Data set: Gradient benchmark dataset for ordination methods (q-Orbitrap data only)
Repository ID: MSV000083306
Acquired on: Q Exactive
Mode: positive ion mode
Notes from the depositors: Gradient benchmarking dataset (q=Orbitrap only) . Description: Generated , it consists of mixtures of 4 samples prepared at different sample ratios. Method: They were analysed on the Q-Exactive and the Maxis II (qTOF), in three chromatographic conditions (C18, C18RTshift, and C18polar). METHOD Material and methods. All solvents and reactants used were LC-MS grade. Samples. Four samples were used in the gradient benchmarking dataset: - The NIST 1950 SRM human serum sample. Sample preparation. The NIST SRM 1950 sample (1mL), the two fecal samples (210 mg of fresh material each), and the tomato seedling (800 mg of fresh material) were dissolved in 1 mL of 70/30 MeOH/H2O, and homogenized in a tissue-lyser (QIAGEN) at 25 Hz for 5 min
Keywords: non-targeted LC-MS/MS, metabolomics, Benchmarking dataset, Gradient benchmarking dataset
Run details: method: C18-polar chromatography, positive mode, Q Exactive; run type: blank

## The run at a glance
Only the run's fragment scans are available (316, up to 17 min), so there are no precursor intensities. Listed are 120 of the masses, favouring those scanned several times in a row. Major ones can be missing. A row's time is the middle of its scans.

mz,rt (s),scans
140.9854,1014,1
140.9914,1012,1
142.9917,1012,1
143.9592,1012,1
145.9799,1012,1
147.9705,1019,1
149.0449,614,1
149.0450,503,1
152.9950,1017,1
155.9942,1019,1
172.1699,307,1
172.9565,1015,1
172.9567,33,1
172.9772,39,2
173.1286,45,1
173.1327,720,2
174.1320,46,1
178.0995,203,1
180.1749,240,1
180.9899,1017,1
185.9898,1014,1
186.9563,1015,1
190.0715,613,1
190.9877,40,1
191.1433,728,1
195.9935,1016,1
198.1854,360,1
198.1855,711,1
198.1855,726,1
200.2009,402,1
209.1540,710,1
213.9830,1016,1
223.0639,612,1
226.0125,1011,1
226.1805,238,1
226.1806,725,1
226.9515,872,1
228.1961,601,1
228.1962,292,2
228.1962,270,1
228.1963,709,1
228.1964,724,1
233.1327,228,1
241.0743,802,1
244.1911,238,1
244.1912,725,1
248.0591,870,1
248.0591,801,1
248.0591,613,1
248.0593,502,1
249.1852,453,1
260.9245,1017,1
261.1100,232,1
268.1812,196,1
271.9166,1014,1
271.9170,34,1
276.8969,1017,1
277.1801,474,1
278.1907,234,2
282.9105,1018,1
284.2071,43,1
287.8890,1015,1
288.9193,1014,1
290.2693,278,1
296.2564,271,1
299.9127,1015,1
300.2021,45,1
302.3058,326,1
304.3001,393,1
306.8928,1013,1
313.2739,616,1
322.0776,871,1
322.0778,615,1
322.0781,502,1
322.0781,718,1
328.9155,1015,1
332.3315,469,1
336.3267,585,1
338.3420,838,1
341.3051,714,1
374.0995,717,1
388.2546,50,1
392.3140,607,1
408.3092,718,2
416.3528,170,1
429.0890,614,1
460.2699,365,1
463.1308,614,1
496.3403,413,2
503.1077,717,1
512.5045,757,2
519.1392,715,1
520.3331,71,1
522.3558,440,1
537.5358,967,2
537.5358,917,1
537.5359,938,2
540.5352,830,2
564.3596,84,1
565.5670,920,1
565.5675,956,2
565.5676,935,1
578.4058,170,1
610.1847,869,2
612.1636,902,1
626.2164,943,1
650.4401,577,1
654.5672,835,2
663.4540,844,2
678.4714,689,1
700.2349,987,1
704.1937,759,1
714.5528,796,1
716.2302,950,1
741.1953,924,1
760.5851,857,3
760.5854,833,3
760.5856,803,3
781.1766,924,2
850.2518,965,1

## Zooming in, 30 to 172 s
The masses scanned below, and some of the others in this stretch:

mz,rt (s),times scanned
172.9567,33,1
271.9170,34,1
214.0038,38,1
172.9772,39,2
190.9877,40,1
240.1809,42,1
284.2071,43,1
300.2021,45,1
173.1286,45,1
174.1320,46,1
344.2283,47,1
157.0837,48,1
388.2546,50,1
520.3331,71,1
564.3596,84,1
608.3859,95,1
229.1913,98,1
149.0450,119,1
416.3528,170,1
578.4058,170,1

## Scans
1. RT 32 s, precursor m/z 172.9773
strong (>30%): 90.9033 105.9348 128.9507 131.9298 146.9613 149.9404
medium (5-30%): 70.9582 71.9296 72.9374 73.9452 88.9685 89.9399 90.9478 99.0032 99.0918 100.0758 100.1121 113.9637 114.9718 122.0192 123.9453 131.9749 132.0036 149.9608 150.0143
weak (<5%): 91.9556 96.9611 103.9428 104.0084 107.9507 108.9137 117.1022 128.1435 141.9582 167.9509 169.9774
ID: Likely inorganic or metal-containing ion.

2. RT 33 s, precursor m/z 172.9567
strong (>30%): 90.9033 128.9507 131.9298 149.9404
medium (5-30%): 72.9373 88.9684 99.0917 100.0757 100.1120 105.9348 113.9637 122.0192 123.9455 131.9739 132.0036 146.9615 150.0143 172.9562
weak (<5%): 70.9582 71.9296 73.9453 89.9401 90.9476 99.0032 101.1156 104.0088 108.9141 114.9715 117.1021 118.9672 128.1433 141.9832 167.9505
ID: Likely inorganic or metal-containing ion. A better scan would help confirm this.

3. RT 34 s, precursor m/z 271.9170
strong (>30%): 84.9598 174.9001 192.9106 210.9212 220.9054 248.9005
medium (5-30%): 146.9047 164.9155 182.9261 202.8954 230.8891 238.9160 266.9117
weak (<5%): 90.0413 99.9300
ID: Likely inorganic or metal-containing ion.

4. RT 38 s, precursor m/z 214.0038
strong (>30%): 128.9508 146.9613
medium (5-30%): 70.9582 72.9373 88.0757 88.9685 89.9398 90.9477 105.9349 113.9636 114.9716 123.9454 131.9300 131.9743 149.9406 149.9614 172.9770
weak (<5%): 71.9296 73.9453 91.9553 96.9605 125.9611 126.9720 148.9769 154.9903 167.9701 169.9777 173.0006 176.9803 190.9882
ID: Likely inorganic or metal-containing ion.

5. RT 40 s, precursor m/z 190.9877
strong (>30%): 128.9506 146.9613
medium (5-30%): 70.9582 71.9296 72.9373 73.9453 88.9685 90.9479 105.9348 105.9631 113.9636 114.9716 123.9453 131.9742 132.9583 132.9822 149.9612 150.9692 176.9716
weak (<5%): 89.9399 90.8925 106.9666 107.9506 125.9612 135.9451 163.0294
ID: Likely inorganic or metal-containing ion.

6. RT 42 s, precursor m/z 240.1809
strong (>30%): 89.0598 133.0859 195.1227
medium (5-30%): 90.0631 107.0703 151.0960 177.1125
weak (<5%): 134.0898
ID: Losses from the precursor: C2H7N to 195.1227. [M+NH4]+ of C10H22O5, probably 3,6,9,12-Tetraoxatetradecan-1-ol, CCOCCOCCOCCOCCO. Class: Organooxygen compounds.
Possible structures for C10H22O5 [M+NH4]+ (probability): 3,6,9,12-Tetraoxatetradecan-1-ol, CCOCCOCCOCCOCCO, p=73% | not listed, p=27%

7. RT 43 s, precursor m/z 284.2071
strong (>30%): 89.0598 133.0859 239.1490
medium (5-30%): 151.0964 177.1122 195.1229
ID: Losses from the precursor: C2H7N to 239.1490. [M+NH4]+ of C12H26O6; best candidate, uncertain: 3,6,9,12,15-Pentaoxaheptadecan-1-ol, CCOCCOCCOCCOCCOCCO. Class: Organooxygen compounds.
Possible structures for C12H26O6 [M+NH4]+ (probability): 3,6,9,12,15-Pentaoxaheptadecan-1-ol, CCOCCOCCOCCOCCOCCO, p=55% | not listed, p=45%

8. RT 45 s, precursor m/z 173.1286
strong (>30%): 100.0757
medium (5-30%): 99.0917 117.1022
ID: [M+H]+ of C8H16N2O2; best candidate, uncertain: N-[2-(propanoylamino)ethyl]propanamide, CCC(=O)NCCNC(=O)CC. Class: Carboxylic acids and derivatives.
Possible structures for C8H16N2O2 [M+H]+ (probability): N-[2-(propanoylamino)ethyl]propanamide, CCC(=O)NCCNC(=O)CC, p=53% | not listed, p=47%

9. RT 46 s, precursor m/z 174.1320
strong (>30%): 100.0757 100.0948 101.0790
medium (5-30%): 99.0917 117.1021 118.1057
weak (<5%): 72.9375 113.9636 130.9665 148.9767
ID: Ion formula C8H17N2O2+; adduct and structure open. The selected precursor is its M+1 isotope peak.

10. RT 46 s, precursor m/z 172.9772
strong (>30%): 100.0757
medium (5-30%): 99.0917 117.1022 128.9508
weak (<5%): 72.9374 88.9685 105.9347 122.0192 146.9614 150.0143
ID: Likely inorganic or metal-containing ion. A better scan would help confirm this.

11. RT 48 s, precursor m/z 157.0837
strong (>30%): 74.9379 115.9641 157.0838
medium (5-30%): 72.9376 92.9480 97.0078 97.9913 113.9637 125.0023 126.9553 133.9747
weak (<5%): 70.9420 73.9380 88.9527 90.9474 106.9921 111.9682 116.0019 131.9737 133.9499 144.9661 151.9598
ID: Ion formula C6H14NaO3+; adduct and structure open. Another ion of the same compound would help confirm this. Some main peaks are unassigned, so the spectrum may be mixed.

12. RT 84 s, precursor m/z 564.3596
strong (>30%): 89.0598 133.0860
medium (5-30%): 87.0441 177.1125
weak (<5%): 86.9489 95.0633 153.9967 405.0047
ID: dodecaethylene glycol, OCCOCCOCCOCCOCCOCCOCCOCCOCCOCCOCCOCCO or a close isomer (C24H50O13, [M+NH4]+). Class: Organooxygen compounds.
Possible structures for C24H50O13 [M+NH4]+ (probability): dodecaethylene glycol, OCCOCCOCCOCCOCCOCCOCCOCCOCCOCCOCCOCCO, p=48% | not listed, p=52%

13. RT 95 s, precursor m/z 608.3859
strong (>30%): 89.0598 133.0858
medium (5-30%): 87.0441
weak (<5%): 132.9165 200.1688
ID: HO-PEG13-OH, OCCOCCOCCOCCOCCOCCOCCOCCOCCOCCOCCOCCOCCO or a close isomer (C26H54O14, [M+NH4]+). Class: Organooxygen compounds.
Possible structures for C26H54O14 [M+NH4]+ (probability): HO-PEG13-OH, OCCOCCOCCOCCOCCOCCOCCOCCOCCOCCOCCOCCOCCO, p=48% | not listed, p=52%

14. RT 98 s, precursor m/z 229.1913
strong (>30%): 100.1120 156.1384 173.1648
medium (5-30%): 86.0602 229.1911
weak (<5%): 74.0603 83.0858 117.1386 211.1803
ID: [M+H]+ of C12H24N2O2; a weak lead is N-[6-(propanoylamino)hexyl]propanamide, CCC(=O)NCCCCCCNC(=O)CC or something close to it. Class: Carboxylic acids and derivatives.
Possible structures for C12H24N2O2 [M+H]+ (probability): N-[6-(propanoylamino)hexyl]propanamide, CCC(=O)NCCCCCCNC(=O)CC, p=43% | not listed, p=57%

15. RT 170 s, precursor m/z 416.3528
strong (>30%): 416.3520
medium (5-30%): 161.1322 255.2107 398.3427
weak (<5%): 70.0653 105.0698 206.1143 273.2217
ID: Losses from the precursor: H2O to 398.3427. Likely Tomatidine, CC1CCC2(NC1)OC1CC3C4CCC5CC(O)CCC5(C)C4CCC3(C)C1C2C or a close isomer (C27H45NO2, [M+H]+). Class: Steroids and steroid derivatives.
Possible structures for C27H45NO2 [M+H]+ (probability): Tomatidine, CC1CCC2(NC1)OC1CC3C4CCC5CC(O)CCC5(C)C4CCC3(C)C1C2C, p=45% | not listed, p=55%

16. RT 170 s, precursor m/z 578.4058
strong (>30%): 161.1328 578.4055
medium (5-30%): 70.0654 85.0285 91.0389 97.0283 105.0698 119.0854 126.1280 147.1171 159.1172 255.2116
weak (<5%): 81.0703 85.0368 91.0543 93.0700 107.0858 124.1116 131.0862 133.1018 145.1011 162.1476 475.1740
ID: Likely formula C33H55NO7 ([M+H]+, ion C33H56NO7+).
Possible structures for C33H55NO7 [M+H]+ (probability): CC1CCC2(NC1)OC1CC3C4CCC5CC(OC6OC(CO)C(O)C(O)C6O)CCC5(C)C4CCC3(C)C1C2C, p=46% | not listed, p=54%

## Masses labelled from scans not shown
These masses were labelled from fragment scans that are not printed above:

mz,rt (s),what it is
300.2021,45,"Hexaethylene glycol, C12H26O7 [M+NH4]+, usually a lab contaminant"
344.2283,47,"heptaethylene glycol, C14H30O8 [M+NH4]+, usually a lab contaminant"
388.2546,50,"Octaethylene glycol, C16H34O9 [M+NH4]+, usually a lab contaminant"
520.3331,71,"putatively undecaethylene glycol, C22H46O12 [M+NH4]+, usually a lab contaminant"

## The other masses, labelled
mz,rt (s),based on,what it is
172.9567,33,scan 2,probably an inorganic or metal-containing ion
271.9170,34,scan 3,probably an inorganic or metal-containing ion
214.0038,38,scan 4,probably an inorganic or metal-containing ion
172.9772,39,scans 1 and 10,probably an inorganic or metal-containing ion
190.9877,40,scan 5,probably an inorganic or metal-containing ion
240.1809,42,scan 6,"likely 3,6,9,12-Tetraoxatetradecan-1-ol, C10H22O5 [M+NH4]+, usually a lab contaminant"
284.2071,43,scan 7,"tentatively 3,6,9,12,15-Pentaoxaheptadecan-1-ol, C12H26O6 [M+NH4]+, usually a lab contaminant"
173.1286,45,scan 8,"tentatively N-[2-(propanoylamino)ethyl]propanamide, C8H16N2O2 [M+H]+, usually a lab contaminant"
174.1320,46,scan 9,perhaps an isotope peak of C8H17N2O2+
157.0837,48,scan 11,probably C6H14NaO3+ (the spectrum may be mixed)
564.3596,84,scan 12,"dodecaethylene glycol or an isomer, C24H50O13 [M+NH4]+, usually a lab contaminant"
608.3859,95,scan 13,"HO-PEG13-OH or an isomer, C26H54O14 [M+NH4]+, usually a lab contaminant"
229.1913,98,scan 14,"tentatively N-[6-(propanoylamino)hexyl]propanamide or an isomer, C12H24N2O2 [M+H]+"
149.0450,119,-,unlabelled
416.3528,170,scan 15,"likely Tomatidine or an isomer, C27H45NO2 [M+H]+"
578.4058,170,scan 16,probably C33H55NO7 [M+H]+